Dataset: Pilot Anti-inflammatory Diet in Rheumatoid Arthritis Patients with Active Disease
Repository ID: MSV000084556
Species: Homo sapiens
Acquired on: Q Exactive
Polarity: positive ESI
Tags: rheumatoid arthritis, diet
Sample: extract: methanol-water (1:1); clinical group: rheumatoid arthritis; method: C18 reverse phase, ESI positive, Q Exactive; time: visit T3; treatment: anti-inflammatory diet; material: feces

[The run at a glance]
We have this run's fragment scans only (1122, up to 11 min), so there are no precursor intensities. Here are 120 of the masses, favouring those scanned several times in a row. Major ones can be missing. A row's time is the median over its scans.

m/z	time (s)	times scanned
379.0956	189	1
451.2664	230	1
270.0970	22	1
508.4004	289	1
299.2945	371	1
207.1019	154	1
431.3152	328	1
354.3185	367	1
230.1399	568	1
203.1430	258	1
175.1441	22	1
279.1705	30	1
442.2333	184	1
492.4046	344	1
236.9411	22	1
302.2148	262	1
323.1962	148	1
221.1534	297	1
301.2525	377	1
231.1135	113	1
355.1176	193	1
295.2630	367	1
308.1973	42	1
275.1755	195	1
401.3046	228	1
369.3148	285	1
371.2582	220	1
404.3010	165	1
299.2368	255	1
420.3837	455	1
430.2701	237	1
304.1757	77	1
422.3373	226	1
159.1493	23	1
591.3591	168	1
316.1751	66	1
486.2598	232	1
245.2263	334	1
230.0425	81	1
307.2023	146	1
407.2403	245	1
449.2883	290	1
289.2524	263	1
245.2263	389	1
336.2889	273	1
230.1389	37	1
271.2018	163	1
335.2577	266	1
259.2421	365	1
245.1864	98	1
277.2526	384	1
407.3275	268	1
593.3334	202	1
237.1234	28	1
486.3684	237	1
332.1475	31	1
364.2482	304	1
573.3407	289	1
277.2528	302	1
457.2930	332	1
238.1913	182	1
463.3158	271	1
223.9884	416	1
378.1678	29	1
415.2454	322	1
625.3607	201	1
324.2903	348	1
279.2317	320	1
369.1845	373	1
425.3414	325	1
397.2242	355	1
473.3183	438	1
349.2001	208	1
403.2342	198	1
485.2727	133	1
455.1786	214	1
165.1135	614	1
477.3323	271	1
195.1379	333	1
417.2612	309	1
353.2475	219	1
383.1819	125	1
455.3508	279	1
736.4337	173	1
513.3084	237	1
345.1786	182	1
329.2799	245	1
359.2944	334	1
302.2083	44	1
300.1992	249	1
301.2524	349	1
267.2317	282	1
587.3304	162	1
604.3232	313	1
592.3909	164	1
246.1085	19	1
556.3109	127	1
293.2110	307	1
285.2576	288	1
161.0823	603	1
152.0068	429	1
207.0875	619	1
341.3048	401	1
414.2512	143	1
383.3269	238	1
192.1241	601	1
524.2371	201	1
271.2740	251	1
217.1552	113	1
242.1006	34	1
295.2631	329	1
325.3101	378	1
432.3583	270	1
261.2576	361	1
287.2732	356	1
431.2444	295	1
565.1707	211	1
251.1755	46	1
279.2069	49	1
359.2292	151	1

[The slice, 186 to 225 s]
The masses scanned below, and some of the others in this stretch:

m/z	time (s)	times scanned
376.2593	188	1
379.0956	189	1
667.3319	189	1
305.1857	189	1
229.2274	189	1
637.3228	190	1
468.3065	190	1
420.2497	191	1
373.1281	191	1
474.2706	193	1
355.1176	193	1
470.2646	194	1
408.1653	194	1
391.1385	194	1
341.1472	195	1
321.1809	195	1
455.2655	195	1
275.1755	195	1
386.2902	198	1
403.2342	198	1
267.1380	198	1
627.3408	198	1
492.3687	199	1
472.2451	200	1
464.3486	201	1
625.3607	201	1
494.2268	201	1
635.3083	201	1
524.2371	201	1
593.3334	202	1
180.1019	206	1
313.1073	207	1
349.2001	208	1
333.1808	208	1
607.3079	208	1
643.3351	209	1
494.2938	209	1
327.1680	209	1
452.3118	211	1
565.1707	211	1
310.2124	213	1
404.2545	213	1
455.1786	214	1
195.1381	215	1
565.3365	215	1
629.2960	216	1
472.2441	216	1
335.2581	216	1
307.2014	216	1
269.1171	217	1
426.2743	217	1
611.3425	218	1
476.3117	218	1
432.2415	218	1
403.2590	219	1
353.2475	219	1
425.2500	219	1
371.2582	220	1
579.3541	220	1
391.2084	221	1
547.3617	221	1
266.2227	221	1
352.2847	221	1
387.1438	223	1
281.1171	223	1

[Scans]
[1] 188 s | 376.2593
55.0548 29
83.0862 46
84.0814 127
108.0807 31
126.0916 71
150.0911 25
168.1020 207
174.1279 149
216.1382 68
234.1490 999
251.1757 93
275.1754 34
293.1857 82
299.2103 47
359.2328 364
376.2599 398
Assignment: Ion C21H34N3O3+, likely [M+H]+ of C21H33N3O3; structure open.
Fragment ions: m/z 376.2599 precursor; m/z 359.2328 C21H31N2O3+ (NH3 lost); m/z 293.1857 C16H25N2O3+ (C5H9N lost); m/z 251.1757 C14H23N2O2+; m/z 234.1490 C14H20NO2+; m/z 216.1382 C14H18NO+; m/z 174.1279 C12H16N+; m/z 168.1020 C9H14NO2+; m/z 126.0916 C7H12NO+; m/z 84.0814 C5H10N+; m/z 83.0862 C6H11+

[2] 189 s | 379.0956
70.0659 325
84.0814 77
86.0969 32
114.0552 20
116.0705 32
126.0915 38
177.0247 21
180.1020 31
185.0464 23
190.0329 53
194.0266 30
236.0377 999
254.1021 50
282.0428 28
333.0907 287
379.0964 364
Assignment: Ion C17H19N2O6S+, likely [M+H]+ of C17H18N2O6S; structure open. Class: Carboxylic acids and derivatives.
Fragment ions: m/z 379.0964 precursor; m/z 333.0907 C16H17N2O4S+ (CH2O2 lost); m/z 254.1021 C12H16NO5+; m/z 236.0377 C11H10NO3S+; m/z 190.0329 C10H8NOS+; m/z 84.0814 C5H10N+; m/z 70.0659 C4H8N+

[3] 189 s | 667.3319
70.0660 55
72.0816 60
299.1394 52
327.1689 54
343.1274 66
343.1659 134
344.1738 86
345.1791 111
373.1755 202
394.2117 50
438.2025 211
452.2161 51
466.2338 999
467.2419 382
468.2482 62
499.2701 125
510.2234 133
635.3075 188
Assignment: Precursor loses CH4O to 635.3075. Small ions: 72.0816 C4H10N+, 70.0660 C4H8N+.

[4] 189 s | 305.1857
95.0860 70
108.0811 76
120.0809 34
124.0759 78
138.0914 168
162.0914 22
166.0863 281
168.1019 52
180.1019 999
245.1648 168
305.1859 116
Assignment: Ion formula C17H25N2O3+; adduct and structure open.
Fragment ions: m/z 305.1859 precursor; m/z 245.1648 C15H21N2O+ (C2H4O2 lost); m/z 180.1019 C10H14NO2+; m/z 168.1019 C9H14NO2+; m/z 166.0863 C9H12NO2+; m/z 138.0914 C8H12NO+; m/z 124.0759 C7H10NO+; m/z 108.0811 C7H10N+; m/z 95.0860 C7H11+

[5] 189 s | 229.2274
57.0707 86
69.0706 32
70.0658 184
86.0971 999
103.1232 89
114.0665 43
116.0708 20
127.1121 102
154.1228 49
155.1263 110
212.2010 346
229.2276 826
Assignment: [M+H]+ of C13H28N2O; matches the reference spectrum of CCCCCCCC(=O)NCCCCCN.
Fragment ions: m/z 229.2276 precursor; m/z 212.2010 C13H26NO+ (NH3 lost); m/z 127.1121 C8H15O+; m/z 103.1232 C5H15N2+; m/z 86.0971 C5H12N+; m/z 69.0706 C5H9+; m/z 57.0707 C4H9+

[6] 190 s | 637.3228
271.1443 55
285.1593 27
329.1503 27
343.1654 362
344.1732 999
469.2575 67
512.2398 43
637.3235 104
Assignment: Tentative composition C34H45N4O8+. This ion alone may not settle the call.
Fragment ions: m/z 637.3235 precursor; m/z 512.2398 C27H34N3O7+; m/z 344.1732 C19H24N2O4+•; m/z 343.1654 C19H23N2O4+; m/z 271.1443 C16H19N2O2+

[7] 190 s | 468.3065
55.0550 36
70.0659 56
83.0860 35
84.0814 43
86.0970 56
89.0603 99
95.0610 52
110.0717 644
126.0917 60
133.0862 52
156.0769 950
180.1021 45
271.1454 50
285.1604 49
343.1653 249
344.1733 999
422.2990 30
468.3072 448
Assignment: Tentative composition C24H42N3O6+. This scan alone may not settle the call.
Fragment ions: m/z 468.3072 precursor; m/z 180.1021 C10H14NO2+; m/z 156.0769 C6H10N3O2+; m/z 126.0917 C7H12NO+; m/z 110.0717 C5H8N3+; m/z 95.0610 C5H7N2+; m/z 86.0970 C5H12N+; m/z 84.0814 C5H10N+; m/z 70.0659 C4H8N+

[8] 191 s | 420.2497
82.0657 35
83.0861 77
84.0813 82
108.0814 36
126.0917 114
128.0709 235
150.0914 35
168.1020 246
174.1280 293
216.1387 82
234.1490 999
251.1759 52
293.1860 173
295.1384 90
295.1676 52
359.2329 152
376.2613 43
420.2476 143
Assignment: Tentative composition C22H34N3O5+.
Fragment ions: m/z 420.2476 precursor; m/z 376.2613 C21H34N3O3+ (CO2 lost); m/z 359.2329 C21H31N2O3+ (CH3NO2 lost); m/z 293.1860 C16H25N2O3+; m/z 251.1759 C14H23N2O2+; m/z 234.1490 C14H20NO2+; m/z 216.1387 C14H18NO+; m/z 174.1280 C12H16N+; m/z 168.1020 C9H14NO2+; m/z 128.0709 C6H10NO2+; m/z 126.0917 C7H12NO+; m/z 84.0813 C5H10N+; m/z 83.0861 C6H11+

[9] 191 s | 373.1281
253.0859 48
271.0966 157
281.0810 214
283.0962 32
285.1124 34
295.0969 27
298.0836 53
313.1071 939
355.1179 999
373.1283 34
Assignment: Ion formula C20H21O7+; adduct and structure open.
Fragment ions: m/z 373.1283 precursor; m/z 355.1179 C20H19O6+ (H2O lost); m/z 313.1071 C18H17O5+ (C2H4O2 lost); m/z 281.0810 C17H13O4+ (C3H8O3 lost); m/z 271.0966 C16H15O4+; m/z 253.0859 C16H13O3+

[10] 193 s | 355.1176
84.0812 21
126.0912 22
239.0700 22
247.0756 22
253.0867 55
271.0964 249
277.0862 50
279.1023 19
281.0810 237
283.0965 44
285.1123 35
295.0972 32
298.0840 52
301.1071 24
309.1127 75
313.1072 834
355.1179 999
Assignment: Ion formula C20H19O6+; adduct and structure open.
Fragment ions: m/z 355.1179 precursor; m/z 313.1072 C18H17O5+ (C2H2O lost); m/z 309.1127 C19H17O4+ (CH2O2 lost); m/z 285.1123 C17H17O4+ (C3H2O2 lost); m/z 283.0965 C17H15O4+ (C3H4O2 lost); m/z 281.0810 C17H13O4+ (C3H6O2 lost); m/z 277.0862 C18H13O3+ (C2H6O3 lost); m/z 271.0964 C16H15O4+ (C4H4O2 lost); m/z 253.0867 C16H13O3+
Ranked candidates for C20H18O6 [M+H]+: 0.11 Triacetyl resveratrol, CC(=O)Oc1ccc(C=Cc2cc(OC(C)=O)cc(OC(C)=O)c2)cc1; 0.07 COc1cc(C=CC=O)cc(-c2cc(C=CC=O)cc(OC)c2O)c1O; 0.04 COc1cc(-c2oc3c(OC)cc(C=CCO)cc3c2C=O)ccc1O; 0.78 not listed

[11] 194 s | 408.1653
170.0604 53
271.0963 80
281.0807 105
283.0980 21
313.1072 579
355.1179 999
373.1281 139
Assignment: Ion C20H26NO8+, likely [M+NH4]+ of C20H22O8; structure open.
Fragment ions: m/z 373.1281 C20H21O7+ (H2O + NH3 lost); m/z 355.1179 C20H19O6+ (2 H2O + NH3 lost); m/z 313.1072 C18H17O5+; m/z 281.0807 C17H13O4+; m/z 271.0963 C16H15O4+; m/z 170.0604 C11H8NO+
Ranked candidates for C20H22O8 [M+NH4]+: 0.19 COc1cc(CCC(=O)O)cc(-c2cc(CCC(=O)O)cc(OC)c2O)c1O; 0.81 not listed

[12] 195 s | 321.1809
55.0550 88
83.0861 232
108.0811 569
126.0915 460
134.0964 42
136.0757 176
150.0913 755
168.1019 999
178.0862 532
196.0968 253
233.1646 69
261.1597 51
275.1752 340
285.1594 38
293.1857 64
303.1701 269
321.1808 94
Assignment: Ion formula C17H25N2O4+; adduct and structure open.
Fragment ions: m/z 321.1808 precursor; m/z 303.1701 C17H23N2O3+ (H2O lost); m/z 293.1857 C16H25N2O3+ (CO lost); m/z 275.1752 C16H23N2O2+ (CH2O2 lost); m/z 261.1597 C15H21N2O2+ (C2H4O2 lost); m/z 233.1646 C14H21N2O+ (C3H4O3 lost); m/z 196.0968 C10H14NO3+; m/z 178.0862 C10H12NO2+; m/z 168.1019 C9H14NO2+; m/z 150.0913 C9H12NO+; m/z 136.0757 C8H10NO+; m/z 134.0964 C9H12N+; m/z 126.0915 C7H12NO+; m/z 108.0811 C7H10N+; m/z 83.0861 C6H11+; m/z 55.0550 C4H7+

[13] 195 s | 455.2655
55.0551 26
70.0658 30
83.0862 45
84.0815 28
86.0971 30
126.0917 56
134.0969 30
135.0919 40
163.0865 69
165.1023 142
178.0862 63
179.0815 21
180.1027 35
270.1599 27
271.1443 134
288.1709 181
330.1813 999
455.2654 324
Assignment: Ion formula C25H35N4O4+; adduct and structure open.
Fragment ions: m/z 455.2654 precursor; m/z 330.1813 C18H24N3O3+; m/z 288.1709 C16H22N3O2+; m/z 271.1443 C16H19N2O2+; m/z 178.0862 C10H12NO2+; m/z 165.1023 C9H13N2O+; m/z 163.0865 C9H11N2O+; m/z 126.0917 C7H12NO+; m/z 83.0862 C6H11+

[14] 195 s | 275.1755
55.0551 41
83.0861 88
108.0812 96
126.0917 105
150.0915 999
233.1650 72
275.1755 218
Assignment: Tentative composition C16H23N2O2+.
Fragment ions: m/z 275.1755 precursor; m/z 233.1650 C14H21N2O+ (C2H2O lost); m/z 150.0915 C9H12NO+; m/z 126.0917 C7H12NO+; m/z 108.0812 C7H10N+; m/z 83.0861 C6H11+; m/z 55.0551 C4H7+

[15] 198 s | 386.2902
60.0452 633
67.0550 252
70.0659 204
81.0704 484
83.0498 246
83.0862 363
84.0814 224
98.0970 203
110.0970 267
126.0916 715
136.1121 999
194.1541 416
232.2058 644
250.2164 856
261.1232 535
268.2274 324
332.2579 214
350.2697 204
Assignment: Ion C21H40NO5+, likely [M+H]+ of C21H39NO5; structure open.
Fragment ions: m/z 350.2697 C21H36NO3+ (2 H2O lost); m/z 332.2579 C21H34NO2+ (3 H2O lost); m/z 268.2274 C16H30NO2+; m/z 250.2164 C16H28NO+; m/z 194.1541 C12H20NO+; m/z 136.1121 C9H14N+; m/z 126.0916 C7H12NO+; m/z 110.0970 C7H12N+; m/z 98.0970 C6H12N+; m/z 84.0814 C5H10N+; m/z 83.0862 C6H11+; m/z 83.0498 C5H7O+; m/z 81.0704 C6H9+; m/z 70.0659 C4H8N+; m/z 67.0550 C5H7+; m/z 60.0452 C2H6NO+

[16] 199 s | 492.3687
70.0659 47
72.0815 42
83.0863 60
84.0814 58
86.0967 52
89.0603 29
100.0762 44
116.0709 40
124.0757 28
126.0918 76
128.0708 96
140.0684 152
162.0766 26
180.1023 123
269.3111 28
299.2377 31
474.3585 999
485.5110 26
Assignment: Tentative composition C29H50NO5+.
Fragment ions: m/z 474.3585 C29H48NO4+ (H2O lost); m/z 180.1023 C10H14NO2+; m/z 128.0708 C6H10NO2+; m/z 126.0918 C7H12NO+; m/z 100.0762 C5H10NO+; m/z 86.0967 C5H12N+; m/z 84.0814 C5H10N+; m/z 83.0863 C6H11+; m/z 72.0815 C4H10N+; m/z 70.0659 C4H8N+

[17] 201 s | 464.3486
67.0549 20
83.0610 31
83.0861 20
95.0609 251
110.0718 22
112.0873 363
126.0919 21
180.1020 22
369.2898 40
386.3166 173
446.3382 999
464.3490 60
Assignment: Ion C26H46N3O4+, likely [M+H]+ of C26H45N3O4; structure open.
Fragment ions: m/z 464.3490 precursor; m/z 446.3382 C26H44N3O3+ (H2O lost); m/z 386.3166 C24H40N3O+ (C2H6O3 lost); m/z 112.0873 C5H10N3+; m/z 95.0609 C5H7N2+

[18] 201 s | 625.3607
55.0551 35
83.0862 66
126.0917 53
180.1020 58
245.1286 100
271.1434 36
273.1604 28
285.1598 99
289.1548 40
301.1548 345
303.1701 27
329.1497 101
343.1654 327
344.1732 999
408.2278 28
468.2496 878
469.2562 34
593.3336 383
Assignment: Ion C34H49N4O7+, likely [M+H]+ of C34H48N4O7; structure open. Class: Tetrapyrroles and derivatives.
Fragment ions: m/z 593.3336 C33H45N4O6+ (CH4O lost); m/z 468.2496 C26H34N3O5+; m/z 344.1732 C19H24N2O4+•; m/z 343.1654 C19H23N2O4+; m/z 329.1497 C18H21N2O4+; m/z 301.1548 C17H21N2O3+; m/z 285.1598 C17H21N2O2+; m/z 245.1286 C14H17N2O2+; m/z 180.1020 C10H14NO2+; m/z 126.0917 C7H12NO+; m/z 83.0862 C6H11+

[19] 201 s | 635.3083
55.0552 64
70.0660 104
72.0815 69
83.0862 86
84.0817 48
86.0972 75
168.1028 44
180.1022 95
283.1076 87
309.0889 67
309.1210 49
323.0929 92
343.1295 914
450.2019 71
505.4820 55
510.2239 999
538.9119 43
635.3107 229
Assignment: Ion C34H43N4O8+, likely [M+H]+ of C34H42N4O8; structure open.
Fragment ions: m/z 635.3107 precursor; m/z 510.2239 C27H32N3O7+; m/z 450.2019 C25H28N3O5+; m/z 343.1295 C18H19N2O5+; m/z 309.1210 C13H17N4O5+; m/z 309.0889 C17H13N2O4+; m/z 283.1076 C16H15N2O3+; m/z 180.1022 C10H14NO2+; m/z 168.1028 C9H14NO2+; m/z 86.0972 C5H12N+; m/z 84.0817 C5H10N+; m/z 83.0862 C6H11+; m/z 72.0815 C4H10N+; m/z 70.0660 C4H8N+; m/z 55.0552 C4H7+

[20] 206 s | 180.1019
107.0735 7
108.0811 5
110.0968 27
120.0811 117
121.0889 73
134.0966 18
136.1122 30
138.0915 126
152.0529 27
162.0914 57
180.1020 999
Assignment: Ion formula C10H14NO2+; adduct and structure open.
Fragment ions: m/z 180.1020 precursor; m/z 162.0914 C10H12NO+ (H2O lost); m/z 138.0915 C8H12NO+ (C2H2O lost); m/z 136.1122 C9H14N+ (CO2 lost); m/z 134.0966 C9H12N+ (CH2O2 lost); m/z 121.0889 C8H11N+•; m/z 120.0811 C8H10N+ (C2H4O2 lost); m/z 110.0968 C7H12N+ (C3H2O2 lost); m/z 108.0811 C7H10N+ (C3H4O2 lost)

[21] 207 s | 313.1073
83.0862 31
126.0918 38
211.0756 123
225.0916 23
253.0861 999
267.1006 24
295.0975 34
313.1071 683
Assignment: Tentative composition C18H17O5+.
Fragment ions: m/z 313.1071 precursor; m/z 253.0861 C16H13O3+ (C2H4O2 lost); m/z 211.0756 C14H11O2+

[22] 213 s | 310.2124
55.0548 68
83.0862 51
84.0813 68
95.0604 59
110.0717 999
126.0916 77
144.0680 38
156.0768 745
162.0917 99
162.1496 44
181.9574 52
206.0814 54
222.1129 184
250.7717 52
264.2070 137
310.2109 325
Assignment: Tentatively C10:0 N-Acyl Histidine, CCCCCCCCCC(=O)NC(Cc1cnc[nH]1)C(=O)O (C16H27N3O3, [M+H]+).
Fragment ions: m/z 310.2109 precursor; m/z 264.2070 C15H26N3O+ (CH2O2 lost); m/z 222.1129 C12H16NO3+ (C4H12N2 lost); m/z 162.1496 C8H20NO2+; m/z 162.0917 C10H12NO+; m/z 156.0768 C6H10N3O2+; m/z 126.0916 C7H12NO+; m/z 110.0717 C5H8N3+; m/z 95.0604 C5H7N2+; m/z 84.0813 C5H10N+; m/z 83.0862 C6H11+; m/z 55.0548 C4H7+
Ranked candidates for C16H27N3O3 [M+H]+: 0.58 C10:0 N-Acyl Histidine, CCCCCCCCCC(=O)NC(Cc1cnc[nH]1)C(=O)O; 0.42 not listed

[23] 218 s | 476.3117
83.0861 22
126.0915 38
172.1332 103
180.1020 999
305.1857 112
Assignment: Tentative composition C26H42N3O5+.
Fragment ions: m/z 305.1857 C17H25N2O3+; m/z 180.1020 C10H14NO2+; m/z 172.1332 C9H18NO2+

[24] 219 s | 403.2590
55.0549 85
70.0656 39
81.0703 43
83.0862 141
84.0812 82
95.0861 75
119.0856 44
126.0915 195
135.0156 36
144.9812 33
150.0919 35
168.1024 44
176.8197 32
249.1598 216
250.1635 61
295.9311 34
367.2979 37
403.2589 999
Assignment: Tentative composition C23H35N2O4+.
Fragment ions: m/z 403.2589 precursor; m/z 249.1598 C14H21N2O2+; m/z 168.1024 C9H14NO2+; m/z 150.0919 C9H12NO+; m/z 126.0915 C7H12NO+; m/z 119.0856 C9H11+; m/z 95.0861 C7H11+; m/z 84.0812 C5H10N+; m/z 83.0862 C6H11+; m/z 81.0703 C6H9+; m/z 70.0656 C4H8N+; m/z 55.0549 C4H7+

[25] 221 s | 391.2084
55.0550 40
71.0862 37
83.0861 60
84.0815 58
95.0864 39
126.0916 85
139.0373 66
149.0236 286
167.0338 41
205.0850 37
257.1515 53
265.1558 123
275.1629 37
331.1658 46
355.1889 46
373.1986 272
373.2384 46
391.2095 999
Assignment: Precursor loses H2O to 373.1986, 2 H2O to 355.1889. Small ions: 126.0916 C7H12NO+, 95.0864 C7H11+, 84.0815 C5H10N+, 83.0861 C6H11+, 71.0862 C5H11+, 55.0550 C4H7+. Commonly read as 84.0815 (lysine or pipecolate immonium), though other structures fit.

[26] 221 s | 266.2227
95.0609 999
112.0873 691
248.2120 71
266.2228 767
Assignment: Ion C15H28N3O+, likely [M+H]+ of C15H27N3O; structure open. Class: Fatty Acyls.
Fragment ions: m/z 266.2228 precursor; m/z 248.2120 C15H26N3+ (H2O lost); m/z 112.0873 C5H10N3+; m/z 95.0609 C5H7N2+

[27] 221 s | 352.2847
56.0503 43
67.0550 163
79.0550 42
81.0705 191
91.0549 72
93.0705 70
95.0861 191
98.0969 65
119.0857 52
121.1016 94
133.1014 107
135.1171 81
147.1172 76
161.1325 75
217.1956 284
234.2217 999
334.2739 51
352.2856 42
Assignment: Ion C21H38NO3+, likely [M+H]+ of C21H37NO3; structure open.
Fragment ions: m/z 352.2856 precursor; m/z 334.2739 C21H36NO2+ (H2O lost); m/z 234.2217 C16H28N+; m/z 217.1956 C16H25+; m/z 161.1325 C12H17+; m/z 147.1172 C11H15+; m/z 135.1171 C10H15+; m/z 133.1014 C10H13+; m/z 121.1016 C9H13+; m/z 119.0857 C9H11+; m/z 98.0969 C6H12N+; m/z 95.0861 C7H11+; m/z 93.0705 C7H9+; m/z 91.0549 C7H7+; m/z 81.0705 C6H9+; m/z 79.0550 C6H7+; m/z 67.0550 C5H7+; m/z 56.0503 C3H6N+

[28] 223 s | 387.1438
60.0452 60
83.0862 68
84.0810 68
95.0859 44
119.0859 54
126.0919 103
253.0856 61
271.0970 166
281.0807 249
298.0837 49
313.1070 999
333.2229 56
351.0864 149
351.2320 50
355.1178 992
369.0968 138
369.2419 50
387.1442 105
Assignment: Ion formula C21H23O7+; adduct and structure open.
Fragment ions: m/z 387.1442 precursor; m/z 355.1178 C20H19O6+ (CH4O lost); m/z 313.1070 C18H17O5+ (C3H6O2 lost); m/z 281.0807 C17H13O4+; m/z 271.0970 C16H15O4+; m/z 253.0856 C16H13O3+; m/z 119.0859 C9H11+; m/z 95.0859 C7H11+; m/z 83.0862 C6H11+

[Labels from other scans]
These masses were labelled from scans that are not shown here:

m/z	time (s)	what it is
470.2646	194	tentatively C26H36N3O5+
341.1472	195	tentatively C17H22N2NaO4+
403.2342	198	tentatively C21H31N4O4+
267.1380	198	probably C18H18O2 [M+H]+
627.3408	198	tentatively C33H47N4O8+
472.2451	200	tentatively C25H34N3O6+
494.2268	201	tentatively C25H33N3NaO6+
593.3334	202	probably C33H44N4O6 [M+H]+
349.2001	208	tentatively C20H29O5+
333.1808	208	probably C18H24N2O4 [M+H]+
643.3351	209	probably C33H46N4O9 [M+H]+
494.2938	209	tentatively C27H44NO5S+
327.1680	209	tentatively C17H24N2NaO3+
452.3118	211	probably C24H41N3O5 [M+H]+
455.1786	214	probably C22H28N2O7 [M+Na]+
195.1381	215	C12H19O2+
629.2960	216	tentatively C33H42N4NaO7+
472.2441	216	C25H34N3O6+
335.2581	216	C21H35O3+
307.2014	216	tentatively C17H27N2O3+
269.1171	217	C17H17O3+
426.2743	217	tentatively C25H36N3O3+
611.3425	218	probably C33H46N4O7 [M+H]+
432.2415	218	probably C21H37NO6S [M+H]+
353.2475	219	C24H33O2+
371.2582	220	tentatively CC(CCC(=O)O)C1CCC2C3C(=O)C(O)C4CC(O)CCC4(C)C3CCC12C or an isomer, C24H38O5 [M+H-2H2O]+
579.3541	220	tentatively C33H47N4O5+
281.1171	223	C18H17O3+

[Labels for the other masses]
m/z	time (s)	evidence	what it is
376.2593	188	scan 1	probably C21H33N3O3 [M+H]+
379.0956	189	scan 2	probably C17H18N2O6S [M+H]+
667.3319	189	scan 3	no label
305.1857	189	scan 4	C17H25N2O3+
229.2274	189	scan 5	putatively CCCCCCCC(=O)NCCCCCN, C13H28N2O [M+H]+
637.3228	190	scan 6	tentatively C34H45N4O8+
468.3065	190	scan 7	tentatively C24H42N3O6+
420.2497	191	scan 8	tentatively C22H34N3O5+
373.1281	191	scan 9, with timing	probably [M+H-H2O]+ of the molecule that gives 408.1653 (C20H22O8)
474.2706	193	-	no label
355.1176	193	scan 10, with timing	probably [M+H-2H2O]+ of the molecule that gives 408.1653 (C20H22O8)
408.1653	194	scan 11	probably C20H22O8 [M+NH4]+
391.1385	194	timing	probably [M+H]+ of the molecule that gives 408.1653 (C20H22O8)
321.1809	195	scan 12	C17H25N2O4+
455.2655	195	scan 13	C25H35N4O4+
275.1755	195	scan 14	tentatively C16H23N2O2+
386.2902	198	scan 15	probably C21H39NO5 [M+H]+
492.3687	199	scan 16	tentatively C29H50NO5+
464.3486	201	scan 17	probably C26H45N3O4 [M+H]+
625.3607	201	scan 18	probably C34H48N4O7 [M+H]+
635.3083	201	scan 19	probably C34H42N4O8 [M+H]+
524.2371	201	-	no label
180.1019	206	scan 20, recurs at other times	C10H14NO2+ (perhaps background, or a peak's tail)
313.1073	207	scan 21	tentatively C18H17O5+
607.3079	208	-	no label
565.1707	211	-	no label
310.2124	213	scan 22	tentatively C10:0 N-Acyl Histidine, C16H27N3O3 [M+H]+
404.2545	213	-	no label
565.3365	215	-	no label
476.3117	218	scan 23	tentatively C26H42N3O5+
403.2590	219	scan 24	tentatively C23H35N2O4+
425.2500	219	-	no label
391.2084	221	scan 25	no label
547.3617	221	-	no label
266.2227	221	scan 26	probably C15H27N3O [M+H]+
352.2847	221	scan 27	probably C21H37NO3 [M+H]+
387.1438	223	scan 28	C21H23O7+

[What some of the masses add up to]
- At 194 s, 4 masses probably come from one molecule, C20H22O8: 408.1653 [M+NH4]+, 391.1385 [M+H]+, 373.1281 [M+H-H2O]+ and 355.1176 [M+H-2H2O]+.